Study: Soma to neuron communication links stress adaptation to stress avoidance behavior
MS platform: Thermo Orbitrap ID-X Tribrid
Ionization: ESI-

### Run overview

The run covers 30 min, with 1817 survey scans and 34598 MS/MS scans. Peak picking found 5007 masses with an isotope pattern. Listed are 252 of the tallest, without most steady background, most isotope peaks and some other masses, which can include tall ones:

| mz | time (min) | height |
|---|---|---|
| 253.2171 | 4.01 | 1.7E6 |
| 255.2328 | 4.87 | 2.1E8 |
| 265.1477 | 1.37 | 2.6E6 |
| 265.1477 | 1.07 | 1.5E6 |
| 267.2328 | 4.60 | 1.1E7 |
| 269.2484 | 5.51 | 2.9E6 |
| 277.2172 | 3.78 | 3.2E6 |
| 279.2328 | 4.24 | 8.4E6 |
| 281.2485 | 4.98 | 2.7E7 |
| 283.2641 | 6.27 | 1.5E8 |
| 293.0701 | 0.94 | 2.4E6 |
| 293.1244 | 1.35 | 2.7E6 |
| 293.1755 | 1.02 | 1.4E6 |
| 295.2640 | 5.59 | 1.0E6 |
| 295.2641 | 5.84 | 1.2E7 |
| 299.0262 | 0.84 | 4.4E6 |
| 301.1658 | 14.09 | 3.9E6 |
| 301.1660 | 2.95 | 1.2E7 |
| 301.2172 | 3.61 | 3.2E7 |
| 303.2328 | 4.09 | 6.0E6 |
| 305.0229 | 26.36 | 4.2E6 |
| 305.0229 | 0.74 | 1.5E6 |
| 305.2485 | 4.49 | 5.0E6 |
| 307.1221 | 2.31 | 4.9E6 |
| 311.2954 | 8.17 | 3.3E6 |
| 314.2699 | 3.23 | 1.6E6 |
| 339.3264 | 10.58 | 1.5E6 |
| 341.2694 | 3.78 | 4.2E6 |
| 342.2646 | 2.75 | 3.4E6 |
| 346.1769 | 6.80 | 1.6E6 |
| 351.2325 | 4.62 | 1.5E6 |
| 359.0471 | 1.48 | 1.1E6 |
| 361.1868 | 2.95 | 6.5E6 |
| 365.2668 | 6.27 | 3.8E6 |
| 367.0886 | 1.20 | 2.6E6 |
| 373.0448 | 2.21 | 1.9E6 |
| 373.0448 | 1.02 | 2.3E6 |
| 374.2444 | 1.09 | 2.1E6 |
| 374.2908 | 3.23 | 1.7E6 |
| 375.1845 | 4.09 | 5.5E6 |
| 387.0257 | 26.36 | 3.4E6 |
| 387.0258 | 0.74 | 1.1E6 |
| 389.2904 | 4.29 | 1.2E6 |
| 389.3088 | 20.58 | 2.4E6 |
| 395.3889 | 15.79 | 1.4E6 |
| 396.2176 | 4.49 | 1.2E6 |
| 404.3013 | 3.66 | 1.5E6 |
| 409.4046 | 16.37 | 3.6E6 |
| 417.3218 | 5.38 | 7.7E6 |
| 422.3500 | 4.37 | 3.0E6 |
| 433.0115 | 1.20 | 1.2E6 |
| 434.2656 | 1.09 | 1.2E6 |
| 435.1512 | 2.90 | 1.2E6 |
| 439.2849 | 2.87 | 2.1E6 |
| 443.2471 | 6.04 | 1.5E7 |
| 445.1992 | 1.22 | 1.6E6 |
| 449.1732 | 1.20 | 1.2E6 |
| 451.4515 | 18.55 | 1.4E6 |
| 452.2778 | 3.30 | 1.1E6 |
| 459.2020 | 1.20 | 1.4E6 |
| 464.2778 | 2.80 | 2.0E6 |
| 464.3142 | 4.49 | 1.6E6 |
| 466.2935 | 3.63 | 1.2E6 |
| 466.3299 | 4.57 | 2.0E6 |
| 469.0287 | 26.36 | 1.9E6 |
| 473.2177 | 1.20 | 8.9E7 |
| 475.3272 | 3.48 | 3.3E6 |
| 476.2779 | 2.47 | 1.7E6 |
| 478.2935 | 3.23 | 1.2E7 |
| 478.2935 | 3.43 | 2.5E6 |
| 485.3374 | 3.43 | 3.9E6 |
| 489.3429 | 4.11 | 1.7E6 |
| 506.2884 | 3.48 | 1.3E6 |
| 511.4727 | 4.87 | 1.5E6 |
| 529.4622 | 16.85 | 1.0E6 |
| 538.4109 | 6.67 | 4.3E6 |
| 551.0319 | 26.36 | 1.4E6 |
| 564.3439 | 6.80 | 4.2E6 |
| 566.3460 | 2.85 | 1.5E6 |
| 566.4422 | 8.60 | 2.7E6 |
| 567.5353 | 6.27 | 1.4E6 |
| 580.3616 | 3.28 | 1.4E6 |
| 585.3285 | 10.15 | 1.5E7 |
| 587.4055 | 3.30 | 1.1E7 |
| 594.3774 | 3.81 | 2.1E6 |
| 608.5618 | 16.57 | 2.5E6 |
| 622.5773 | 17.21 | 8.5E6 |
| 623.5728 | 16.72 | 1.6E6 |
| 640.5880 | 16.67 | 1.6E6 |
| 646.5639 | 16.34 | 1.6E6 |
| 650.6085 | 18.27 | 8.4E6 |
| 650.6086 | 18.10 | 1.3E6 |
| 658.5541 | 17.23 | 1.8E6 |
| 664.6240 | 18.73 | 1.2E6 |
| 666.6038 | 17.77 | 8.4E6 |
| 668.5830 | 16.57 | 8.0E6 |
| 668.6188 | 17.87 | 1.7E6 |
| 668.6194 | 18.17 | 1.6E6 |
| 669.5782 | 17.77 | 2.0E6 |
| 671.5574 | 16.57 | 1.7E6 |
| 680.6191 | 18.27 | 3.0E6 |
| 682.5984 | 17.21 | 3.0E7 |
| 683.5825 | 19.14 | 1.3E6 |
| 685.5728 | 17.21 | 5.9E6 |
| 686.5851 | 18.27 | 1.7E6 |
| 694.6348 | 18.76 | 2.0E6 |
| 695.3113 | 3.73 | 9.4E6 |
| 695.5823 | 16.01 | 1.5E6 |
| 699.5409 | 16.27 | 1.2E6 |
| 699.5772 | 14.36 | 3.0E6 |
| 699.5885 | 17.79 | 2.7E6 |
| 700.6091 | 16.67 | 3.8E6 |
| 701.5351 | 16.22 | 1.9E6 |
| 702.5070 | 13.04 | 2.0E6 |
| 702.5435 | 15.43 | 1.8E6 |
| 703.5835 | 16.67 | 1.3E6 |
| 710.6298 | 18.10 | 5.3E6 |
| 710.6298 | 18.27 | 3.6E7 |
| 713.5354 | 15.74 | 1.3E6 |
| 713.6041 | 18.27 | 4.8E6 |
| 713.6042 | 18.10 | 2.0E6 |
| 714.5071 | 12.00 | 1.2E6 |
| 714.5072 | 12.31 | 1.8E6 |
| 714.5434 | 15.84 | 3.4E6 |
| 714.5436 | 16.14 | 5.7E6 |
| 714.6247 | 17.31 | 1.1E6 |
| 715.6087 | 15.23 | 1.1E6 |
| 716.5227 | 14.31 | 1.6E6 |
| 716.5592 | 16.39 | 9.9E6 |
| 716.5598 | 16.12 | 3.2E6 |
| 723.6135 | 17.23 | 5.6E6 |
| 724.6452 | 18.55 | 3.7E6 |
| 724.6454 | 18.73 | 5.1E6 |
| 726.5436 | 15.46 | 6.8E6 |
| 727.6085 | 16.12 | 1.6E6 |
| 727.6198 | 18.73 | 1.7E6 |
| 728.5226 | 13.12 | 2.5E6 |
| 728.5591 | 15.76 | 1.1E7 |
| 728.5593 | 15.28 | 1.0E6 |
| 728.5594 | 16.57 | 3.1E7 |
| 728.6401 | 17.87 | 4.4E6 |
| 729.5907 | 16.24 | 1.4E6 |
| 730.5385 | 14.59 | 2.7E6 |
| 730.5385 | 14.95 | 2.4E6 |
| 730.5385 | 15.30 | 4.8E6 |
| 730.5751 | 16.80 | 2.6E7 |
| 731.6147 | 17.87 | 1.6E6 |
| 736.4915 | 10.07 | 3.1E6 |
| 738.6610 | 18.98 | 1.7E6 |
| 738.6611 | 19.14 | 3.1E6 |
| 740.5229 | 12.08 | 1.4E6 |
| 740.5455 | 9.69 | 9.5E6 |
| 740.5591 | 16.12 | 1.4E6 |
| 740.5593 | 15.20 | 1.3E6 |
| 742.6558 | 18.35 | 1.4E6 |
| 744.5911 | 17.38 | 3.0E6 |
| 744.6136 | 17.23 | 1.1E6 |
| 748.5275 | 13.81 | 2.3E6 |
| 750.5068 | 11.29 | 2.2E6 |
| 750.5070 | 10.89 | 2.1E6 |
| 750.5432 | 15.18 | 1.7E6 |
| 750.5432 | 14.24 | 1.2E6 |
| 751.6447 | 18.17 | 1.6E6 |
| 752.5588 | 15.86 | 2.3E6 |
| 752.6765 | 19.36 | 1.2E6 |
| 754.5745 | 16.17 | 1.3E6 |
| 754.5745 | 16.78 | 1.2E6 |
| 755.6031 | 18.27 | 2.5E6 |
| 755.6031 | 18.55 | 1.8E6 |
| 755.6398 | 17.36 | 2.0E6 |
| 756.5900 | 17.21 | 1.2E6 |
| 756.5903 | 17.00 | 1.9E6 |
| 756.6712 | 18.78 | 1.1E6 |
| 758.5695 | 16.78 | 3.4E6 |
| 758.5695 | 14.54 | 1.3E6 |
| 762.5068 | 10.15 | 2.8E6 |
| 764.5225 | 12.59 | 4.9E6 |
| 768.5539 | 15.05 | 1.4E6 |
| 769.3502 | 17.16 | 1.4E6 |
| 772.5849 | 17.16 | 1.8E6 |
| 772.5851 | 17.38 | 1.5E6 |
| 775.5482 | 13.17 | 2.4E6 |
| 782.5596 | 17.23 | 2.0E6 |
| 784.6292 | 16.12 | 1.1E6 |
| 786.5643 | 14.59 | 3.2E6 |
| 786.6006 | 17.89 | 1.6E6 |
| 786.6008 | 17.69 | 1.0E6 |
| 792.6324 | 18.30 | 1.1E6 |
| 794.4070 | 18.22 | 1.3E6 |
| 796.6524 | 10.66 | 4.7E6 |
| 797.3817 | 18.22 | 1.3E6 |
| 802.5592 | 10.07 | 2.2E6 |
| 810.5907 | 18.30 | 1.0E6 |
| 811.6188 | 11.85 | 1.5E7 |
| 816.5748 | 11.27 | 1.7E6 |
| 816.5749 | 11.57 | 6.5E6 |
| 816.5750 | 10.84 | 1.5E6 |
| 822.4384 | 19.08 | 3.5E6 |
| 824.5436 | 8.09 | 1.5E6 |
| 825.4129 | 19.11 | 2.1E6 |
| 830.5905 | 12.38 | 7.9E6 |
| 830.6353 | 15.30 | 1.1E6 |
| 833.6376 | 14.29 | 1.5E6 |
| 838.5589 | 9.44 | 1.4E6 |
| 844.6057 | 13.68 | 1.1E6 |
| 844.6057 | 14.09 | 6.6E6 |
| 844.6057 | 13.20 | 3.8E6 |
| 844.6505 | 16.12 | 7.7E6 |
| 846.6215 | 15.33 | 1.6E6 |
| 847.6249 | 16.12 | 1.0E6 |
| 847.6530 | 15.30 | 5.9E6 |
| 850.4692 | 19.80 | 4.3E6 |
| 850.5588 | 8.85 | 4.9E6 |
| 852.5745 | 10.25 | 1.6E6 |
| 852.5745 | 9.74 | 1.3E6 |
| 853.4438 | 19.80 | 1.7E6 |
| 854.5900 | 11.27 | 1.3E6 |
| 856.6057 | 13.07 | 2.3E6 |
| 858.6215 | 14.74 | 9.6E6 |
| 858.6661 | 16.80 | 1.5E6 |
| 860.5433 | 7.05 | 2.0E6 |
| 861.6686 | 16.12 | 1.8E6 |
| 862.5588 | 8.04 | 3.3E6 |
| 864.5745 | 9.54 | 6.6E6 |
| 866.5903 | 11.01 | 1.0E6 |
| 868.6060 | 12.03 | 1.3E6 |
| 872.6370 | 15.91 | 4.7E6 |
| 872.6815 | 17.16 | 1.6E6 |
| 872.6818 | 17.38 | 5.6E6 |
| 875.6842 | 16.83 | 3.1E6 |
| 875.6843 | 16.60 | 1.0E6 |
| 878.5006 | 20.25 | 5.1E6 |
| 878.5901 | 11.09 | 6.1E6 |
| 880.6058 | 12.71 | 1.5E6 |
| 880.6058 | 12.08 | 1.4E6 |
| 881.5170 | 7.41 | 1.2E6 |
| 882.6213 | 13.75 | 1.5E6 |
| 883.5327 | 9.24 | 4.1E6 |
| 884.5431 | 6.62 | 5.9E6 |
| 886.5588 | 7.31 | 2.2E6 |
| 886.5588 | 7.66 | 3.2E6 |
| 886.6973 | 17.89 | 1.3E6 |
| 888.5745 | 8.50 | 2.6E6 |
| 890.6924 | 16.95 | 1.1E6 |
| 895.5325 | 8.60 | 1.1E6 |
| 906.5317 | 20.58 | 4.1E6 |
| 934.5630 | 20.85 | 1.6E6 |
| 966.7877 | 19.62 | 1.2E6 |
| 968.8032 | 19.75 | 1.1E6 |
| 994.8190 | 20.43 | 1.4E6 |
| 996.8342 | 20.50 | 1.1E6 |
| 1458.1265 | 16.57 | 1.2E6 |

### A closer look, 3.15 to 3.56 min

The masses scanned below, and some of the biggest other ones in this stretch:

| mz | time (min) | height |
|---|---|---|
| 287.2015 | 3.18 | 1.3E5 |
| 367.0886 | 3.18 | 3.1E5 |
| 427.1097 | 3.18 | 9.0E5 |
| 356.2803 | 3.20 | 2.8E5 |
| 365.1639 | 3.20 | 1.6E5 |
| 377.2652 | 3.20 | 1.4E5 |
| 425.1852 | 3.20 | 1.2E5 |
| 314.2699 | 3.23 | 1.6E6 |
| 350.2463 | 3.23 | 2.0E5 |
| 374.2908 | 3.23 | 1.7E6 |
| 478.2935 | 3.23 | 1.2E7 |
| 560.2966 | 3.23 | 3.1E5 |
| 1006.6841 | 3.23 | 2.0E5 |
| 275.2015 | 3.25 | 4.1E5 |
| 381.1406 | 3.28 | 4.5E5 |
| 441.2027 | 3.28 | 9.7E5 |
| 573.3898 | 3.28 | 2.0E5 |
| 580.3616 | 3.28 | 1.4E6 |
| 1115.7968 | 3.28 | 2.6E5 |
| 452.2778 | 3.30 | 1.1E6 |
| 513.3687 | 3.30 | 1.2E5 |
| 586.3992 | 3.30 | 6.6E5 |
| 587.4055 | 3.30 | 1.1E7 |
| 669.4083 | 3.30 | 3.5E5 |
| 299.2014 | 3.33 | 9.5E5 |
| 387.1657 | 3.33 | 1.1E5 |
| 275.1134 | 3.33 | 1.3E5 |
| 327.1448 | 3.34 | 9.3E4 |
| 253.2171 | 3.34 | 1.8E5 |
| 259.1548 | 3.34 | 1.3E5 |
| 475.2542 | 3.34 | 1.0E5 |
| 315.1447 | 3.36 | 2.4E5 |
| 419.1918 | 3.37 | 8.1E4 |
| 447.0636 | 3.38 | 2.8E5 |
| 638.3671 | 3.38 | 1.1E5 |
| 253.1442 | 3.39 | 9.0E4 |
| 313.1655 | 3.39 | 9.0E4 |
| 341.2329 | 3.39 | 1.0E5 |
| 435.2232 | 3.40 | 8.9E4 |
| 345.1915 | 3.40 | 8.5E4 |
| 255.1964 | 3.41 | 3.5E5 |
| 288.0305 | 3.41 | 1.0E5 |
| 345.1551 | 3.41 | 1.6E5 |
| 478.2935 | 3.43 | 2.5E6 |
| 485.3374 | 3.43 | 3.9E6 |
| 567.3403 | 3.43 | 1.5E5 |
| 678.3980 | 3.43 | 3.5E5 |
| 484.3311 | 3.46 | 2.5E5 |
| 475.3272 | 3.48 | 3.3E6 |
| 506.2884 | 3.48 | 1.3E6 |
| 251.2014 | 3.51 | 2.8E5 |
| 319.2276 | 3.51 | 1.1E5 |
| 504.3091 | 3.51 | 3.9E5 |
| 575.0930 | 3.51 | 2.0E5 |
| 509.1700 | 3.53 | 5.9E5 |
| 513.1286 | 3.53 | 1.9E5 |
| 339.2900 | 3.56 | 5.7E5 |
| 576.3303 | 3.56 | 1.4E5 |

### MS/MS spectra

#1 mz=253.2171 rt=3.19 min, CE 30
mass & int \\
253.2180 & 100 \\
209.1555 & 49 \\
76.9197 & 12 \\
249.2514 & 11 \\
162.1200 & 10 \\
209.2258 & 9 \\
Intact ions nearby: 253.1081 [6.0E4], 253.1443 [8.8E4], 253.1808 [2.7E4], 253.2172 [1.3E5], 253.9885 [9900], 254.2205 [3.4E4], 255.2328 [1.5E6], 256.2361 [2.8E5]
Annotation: Ion formula probably C16H29O2-. Possibly formed in the source. The spectrum may be mixed.
Peak formulas, by exact mass:
- 209.1555 C13H21O2- (C3H8 lost)
- 253.2180 C16H29O2- (precursor)

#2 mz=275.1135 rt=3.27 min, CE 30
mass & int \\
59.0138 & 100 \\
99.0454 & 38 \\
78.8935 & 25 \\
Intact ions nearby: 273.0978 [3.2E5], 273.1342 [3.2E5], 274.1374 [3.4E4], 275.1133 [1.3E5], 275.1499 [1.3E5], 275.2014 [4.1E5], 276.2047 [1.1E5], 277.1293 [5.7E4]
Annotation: Ion formula C12H19O7-; adduct and structure open.
Peak formulas, by exact mass:
- 59.0138 C2H3O2-
- 99.0454 C5H7O2- (C7H12O5 lost)

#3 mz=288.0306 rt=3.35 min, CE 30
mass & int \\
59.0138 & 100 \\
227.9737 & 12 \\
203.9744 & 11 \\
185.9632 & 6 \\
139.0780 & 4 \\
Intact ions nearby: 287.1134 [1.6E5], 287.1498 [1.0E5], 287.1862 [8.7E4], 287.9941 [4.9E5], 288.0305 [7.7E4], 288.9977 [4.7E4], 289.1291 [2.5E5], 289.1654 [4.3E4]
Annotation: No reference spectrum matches. Tentative formulas, best first: C11H12Cl2N3O2-, score 0.46. The spectrum may be mixed.

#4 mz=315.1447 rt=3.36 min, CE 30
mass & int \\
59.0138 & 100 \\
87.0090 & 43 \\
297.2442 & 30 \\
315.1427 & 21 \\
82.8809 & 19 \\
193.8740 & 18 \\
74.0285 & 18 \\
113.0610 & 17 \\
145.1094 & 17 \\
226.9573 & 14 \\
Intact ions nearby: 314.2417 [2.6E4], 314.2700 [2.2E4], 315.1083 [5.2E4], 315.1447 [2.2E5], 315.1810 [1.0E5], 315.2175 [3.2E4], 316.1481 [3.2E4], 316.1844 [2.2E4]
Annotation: Ion formula probably C15H23O7-. A better scan would help confirm this.
Peak formulas, by exact mass:
- 59.0138 C2H3O2-
- 87.0090 C3H3O3-
- 113.0610 C6H9O2-
- 315.1427 C15H23O7- (precursor)

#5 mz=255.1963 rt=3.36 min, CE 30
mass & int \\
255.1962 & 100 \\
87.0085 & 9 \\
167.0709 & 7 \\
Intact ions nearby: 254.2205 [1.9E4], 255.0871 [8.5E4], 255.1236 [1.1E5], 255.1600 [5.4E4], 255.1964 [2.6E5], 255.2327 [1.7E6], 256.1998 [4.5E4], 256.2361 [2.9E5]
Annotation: Ion formula C15H27O3-; adduct and structure open. A better scan would help confirm this. The spectrum may be mixed.
Peak formulas, by exact mass:
- 87.0085 C3H3O3- (C12H24 lost)
- 255.1962 C15H27O3- (precursor)

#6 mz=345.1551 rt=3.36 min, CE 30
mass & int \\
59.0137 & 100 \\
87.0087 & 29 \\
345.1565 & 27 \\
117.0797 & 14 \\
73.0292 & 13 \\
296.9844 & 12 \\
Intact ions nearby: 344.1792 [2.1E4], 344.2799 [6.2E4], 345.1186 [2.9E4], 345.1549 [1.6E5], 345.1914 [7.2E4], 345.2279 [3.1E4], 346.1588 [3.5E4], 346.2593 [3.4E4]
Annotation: Ion formula probably C16H25O8-.
Peak formulas, by exact mass:
- 59.0137 C2H3O2-
- 73.0292 C3H5O2-
- 87.0087 C3H3O3-
- 345.1565 C16H25O8- (precursor)

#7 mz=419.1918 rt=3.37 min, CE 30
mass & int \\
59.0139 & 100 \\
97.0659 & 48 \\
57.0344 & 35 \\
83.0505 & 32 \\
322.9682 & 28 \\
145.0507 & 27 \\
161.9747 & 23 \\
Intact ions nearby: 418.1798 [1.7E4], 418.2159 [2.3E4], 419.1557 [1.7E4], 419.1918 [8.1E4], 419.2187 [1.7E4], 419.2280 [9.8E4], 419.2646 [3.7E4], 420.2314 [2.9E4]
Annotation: Ion formula probably C19H31O10-. A better scan would help confirm this. The spectrum may be mixed.
Peak formulas, by exact mass:
- 57.0344 C3H5O-
- 59.0139 C2H3O2-
- 83.0505 C5H7O-
- 97.0659 C6H9O-
- 145.0507 C6H9O4-

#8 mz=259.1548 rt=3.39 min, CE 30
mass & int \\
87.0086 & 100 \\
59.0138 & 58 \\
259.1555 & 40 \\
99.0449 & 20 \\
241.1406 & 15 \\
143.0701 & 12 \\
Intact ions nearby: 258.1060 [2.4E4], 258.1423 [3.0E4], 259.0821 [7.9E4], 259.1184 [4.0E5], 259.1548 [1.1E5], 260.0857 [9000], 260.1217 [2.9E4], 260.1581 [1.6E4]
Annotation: C13H23O5-; most likely C13H24O5 as [M-H]-. No structure assigned. The spectrum may be mixed.
Peak formulas, by exact mass:
- 59.0138 C2H3O2-
- 87.0086 C3H3O3- (C10H20O2 lost)
- 99.0449 C5H7O2- (C8H16O3 lost)
- 259.1555 C13H23O5- (precursor)

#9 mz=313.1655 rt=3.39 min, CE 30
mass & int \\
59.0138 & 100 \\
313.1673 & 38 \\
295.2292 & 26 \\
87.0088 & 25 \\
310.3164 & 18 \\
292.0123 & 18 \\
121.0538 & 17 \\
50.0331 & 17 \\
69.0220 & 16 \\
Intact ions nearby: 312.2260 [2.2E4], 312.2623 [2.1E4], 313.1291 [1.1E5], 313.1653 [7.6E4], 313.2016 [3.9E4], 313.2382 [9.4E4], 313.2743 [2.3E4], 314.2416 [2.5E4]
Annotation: Ion formula probably C16H25O6-. A better scan would help confirm this. The spectrum may be mixed.
Peak formulas, by exact mass:
- 59.0138 C2H3O2-
- 87.0088 C3H3O3-
- 313.1673 C16H25O6- (precursor)

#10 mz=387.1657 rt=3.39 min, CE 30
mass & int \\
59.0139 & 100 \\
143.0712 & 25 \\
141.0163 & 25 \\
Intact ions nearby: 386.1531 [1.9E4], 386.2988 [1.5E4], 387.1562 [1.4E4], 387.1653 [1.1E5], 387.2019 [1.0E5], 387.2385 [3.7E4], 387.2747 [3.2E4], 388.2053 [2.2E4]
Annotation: Ion formula probably C18H27O9-. A better scan would help confirm this. The spectrum may be mixed.
Peak formulas, by exact mass:
- 59.0139 C2H3O2-
- 143.0712 C7H11O3-

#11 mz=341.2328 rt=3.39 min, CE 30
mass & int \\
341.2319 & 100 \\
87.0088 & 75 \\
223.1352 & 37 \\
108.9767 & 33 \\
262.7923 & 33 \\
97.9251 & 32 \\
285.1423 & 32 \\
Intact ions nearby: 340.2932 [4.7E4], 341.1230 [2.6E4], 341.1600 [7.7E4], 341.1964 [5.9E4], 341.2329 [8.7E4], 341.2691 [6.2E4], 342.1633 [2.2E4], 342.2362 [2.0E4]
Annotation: Ion formula C19H33O5-; adduct and structure open. A better scan would help confirm this. The spectrum may be mixed.

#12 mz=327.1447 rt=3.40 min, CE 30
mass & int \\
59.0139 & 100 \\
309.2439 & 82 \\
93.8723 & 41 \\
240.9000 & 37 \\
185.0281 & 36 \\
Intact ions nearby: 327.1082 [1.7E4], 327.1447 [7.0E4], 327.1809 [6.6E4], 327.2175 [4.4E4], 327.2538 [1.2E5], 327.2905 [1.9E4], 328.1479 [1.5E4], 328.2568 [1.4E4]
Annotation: Ion formula probably C16H23O7-. A better scan would help confirm this. The spectrum may be mixed.

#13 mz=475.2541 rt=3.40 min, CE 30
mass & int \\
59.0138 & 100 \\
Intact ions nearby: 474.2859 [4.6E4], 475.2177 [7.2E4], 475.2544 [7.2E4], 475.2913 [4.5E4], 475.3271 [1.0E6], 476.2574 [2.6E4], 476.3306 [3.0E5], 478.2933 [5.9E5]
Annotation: Ion formula C23H39O10-; adduct and structure open.
Peak formulas, by exact mass:
- 59.0138 C2H3O2-

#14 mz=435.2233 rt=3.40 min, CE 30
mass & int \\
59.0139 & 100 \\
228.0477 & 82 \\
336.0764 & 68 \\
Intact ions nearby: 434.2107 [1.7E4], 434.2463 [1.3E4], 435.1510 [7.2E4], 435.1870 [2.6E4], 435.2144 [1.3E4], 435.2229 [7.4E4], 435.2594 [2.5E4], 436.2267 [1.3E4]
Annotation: Ion formula C20H35O10-; adduct and structure open. A better scan would help confirm this. The spectrum may be mixed.
Peak formulas, by exact mass:
- 59.0139 C2H3O2-

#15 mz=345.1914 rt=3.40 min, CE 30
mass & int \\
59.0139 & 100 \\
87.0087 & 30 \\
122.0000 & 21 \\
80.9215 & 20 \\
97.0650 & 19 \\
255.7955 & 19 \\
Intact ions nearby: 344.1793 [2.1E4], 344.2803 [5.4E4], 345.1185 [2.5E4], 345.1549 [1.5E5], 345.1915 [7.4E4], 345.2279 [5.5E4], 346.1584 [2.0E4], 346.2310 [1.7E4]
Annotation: Ion formula probably C17H29O7-. The spectrum may be mixed.
Peak formulas, by exact mass:
- 59.0139 C2H3O2-
- 87.0087 C3H3O3-
- 97.0650 C6H9O-

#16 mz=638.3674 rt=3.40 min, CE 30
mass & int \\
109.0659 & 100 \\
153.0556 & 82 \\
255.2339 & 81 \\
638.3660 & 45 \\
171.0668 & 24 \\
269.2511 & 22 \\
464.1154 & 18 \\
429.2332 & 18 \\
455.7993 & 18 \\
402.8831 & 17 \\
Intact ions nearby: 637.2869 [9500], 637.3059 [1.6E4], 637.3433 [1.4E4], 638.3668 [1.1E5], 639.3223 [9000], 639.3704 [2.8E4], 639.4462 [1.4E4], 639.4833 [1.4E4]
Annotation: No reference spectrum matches. No confident formula.

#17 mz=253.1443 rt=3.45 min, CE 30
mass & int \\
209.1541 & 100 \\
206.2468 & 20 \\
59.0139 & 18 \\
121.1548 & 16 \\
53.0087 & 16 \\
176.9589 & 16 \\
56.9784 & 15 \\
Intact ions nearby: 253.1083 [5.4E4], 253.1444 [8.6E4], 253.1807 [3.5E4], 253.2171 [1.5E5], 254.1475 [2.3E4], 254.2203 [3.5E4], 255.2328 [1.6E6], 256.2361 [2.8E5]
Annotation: C14H21O4-; most likely C14H22O4 as [M-H]-. No structure assigned.
Chance of each structure for C14H22O4 [M-H]-:
- C=C1C(=O)OC(CCCCCCCC)C1C(=O)O: 0.29
- 4-methyl-2-octyl-5-oxo-2H-furan-3-carboxylic acid, CCCCCCCCC1OC(=O)C(C)=C1C(=O)O: 0.05
- none of these: 0.66
Peak formulas, by exact mass:
- 59.0139 C2H3O2- (C12H18O2 lost)
- 209.1541 C13H21O2- (CO2 lost)

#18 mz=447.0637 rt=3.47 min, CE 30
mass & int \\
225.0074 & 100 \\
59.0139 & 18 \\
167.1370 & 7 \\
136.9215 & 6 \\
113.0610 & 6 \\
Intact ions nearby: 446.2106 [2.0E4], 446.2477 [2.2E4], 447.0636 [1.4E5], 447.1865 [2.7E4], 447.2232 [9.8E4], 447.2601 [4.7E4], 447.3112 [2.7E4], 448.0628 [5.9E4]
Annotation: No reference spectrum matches. No confident formula. The spectrum may be mixed.

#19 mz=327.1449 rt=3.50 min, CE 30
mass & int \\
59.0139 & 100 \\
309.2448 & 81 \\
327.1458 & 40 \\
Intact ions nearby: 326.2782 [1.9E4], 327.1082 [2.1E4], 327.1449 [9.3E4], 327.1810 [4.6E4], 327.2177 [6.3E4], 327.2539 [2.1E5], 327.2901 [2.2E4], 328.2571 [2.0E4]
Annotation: Ion formula probably C16H23O7-. A better scan would help confirm this. The spectrum may be mixed.
Peak formulas, by exact mass:
- 59.0139 C2H3O2-
- 327.1458 C16H23O7- (precursor)

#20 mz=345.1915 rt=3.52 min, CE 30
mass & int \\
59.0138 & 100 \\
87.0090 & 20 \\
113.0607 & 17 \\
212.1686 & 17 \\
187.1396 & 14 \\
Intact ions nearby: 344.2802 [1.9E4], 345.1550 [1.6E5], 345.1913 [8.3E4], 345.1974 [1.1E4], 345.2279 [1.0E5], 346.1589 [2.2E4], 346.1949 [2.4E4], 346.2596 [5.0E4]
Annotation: Ion formula C17H29O7-; adduct and structure open. A better scan would help confirm this. The spectrum may be mixed.
Peak formulas, by exact mass:
- 59.0138 C2H3O2-
- 87.0090 C3H3O3-
- 113.0607 C6H9O2-

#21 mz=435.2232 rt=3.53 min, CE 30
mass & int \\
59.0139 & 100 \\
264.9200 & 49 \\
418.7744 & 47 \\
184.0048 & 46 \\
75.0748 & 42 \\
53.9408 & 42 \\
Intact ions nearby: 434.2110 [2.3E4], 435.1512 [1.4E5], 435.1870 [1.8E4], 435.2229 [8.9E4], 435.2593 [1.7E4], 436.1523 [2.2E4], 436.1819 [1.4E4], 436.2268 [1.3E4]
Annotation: Ion formula probably C20H35O10-. A better scan would help confirm this. The spectrum may be mixed.

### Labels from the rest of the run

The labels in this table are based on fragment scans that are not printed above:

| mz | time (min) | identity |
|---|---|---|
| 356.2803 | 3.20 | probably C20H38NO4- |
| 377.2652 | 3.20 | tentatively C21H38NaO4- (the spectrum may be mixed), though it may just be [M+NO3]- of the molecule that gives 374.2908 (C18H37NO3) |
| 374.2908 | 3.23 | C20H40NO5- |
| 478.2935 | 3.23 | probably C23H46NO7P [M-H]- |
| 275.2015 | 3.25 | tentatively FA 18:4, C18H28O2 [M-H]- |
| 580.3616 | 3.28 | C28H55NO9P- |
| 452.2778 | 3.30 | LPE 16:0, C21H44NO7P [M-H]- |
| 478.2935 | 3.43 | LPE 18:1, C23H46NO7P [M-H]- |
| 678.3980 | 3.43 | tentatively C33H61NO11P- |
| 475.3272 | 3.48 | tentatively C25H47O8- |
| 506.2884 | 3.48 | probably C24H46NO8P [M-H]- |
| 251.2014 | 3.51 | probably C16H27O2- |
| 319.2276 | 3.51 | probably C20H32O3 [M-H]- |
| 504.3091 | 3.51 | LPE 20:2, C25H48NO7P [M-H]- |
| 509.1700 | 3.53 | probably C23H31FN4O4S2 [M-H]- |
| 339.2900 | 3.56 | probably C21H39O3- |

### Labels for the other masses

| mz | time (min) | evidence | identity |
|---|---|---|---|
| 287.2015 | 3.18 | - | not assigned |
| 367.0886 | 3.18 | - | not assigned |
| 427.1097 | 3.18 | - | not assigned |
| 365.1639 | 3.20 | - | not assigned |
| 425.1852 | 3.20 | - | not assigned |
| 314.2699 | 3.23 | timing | probably [M-H]- of the molecule that gives 374.2908 (C18H37NO3) |
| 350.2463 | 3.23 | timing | probably [M+Cl]- of the molecule that gives 374.2908 (C18H37NO3) |
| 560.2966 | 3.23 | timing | probably [M-H+CH3COONa]- of the molecule that gives 478.2935 (C23H46NO7P) |
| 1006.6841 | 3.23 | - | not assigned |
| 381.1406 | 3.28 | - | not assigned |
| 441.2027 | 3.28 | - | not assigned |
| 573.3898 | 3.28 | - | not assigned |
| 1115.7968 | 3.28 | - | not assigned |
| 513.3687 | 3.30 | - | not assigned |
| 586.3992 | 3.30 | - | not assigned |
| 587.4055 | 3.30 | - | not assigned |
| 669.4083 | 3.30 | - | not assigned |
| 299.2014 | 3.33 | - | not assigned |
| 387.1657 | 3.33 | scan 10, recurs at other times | tentatively C18H27O9- (the spectrum may be mixed) (perhaps background, or a peak's tail) |
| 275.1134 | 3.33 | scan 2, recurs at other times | C12H19O7- (perhaps background, or a peak's tail) |
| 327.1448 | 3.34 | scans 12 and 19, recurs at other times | tentatively C16H23O7- (the spectrum may be mixed) (perhaps background, or a peak's tail) |
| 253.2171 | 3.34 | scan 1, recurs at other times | tentatively C16H29O2- (the spectrum may be mixed) (perhaps background, or a peak's tail) |
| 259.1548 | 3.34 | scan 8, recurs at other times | probably C13H24O5 [M-H]- (the spectrum may be mixed) (perhaps background, or a peak's tail) |
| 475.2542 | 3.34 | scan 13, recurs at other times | C23H39O10- (perhaps background, or a peak's tail) |
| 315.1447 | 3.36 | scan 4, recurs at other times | tentatively C15H23O7- (perhaps background, or a peak's tail) |
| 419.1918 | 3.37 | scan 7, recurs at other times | tentatively C19H31O10- (the spectrum may be mixed) (perhaps background, or a peak's tail) |
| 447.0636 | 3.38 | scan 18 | not assigned |
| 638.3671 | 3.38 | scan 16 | not assigned |
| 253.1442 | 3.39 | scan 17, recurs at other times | probably C14H22O4 [M-H]- (perhaps background, or a peak's tail) |
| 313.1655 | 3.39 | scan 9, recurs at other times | tentatively C16H25O6- (the spectrum may be mixed) (perhaps background, or a peak's tail) |
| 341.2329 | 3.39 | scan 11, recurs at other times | probably C19H33O5- (the spectrum may be mixed) (perhaps background, or a peak's tail) |
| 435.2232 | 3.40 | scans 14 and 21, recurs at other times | probably C20H35O10- (the spectrum may be mixed) (perhaps background, or a peak's tail) |
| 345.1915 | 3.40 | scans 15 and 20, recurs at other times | tentatively C17H29O7- (the spectrum may be mixed) (perhaps background, or a peak's tail) |
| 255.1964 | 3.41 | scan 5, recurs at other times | probably C15H27O3- (the spectrum may be mixed) (perhaps background, or a peak's tail) |
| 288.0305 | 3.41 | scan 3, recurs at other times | not assigned (perhaps background, or a peak's tail) |
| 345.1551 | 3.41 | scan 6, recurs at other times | tentatively C16H25O8- (perhaps background, or a peak's tail) |
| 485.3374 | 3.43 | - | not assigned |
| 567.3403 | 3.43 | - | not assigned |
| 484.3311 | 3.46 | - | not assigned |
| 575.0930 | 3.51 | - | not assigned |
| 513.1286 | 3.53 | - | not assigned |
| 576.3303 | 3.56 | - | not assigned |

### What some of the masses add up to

- At 3.23 min, 2 masses probably come from one molecule, C23H46NO7P: 478.2935 [M-H]- and 560.2966 [M-H+CH3COONa]-.
- At 3.23 min, 3 masses probably come from one molecule, C18H37NO3: 374.2908 [M+CH3COO]-, 314.2699 [M-H]- and 350.2463 [M+Cl]-.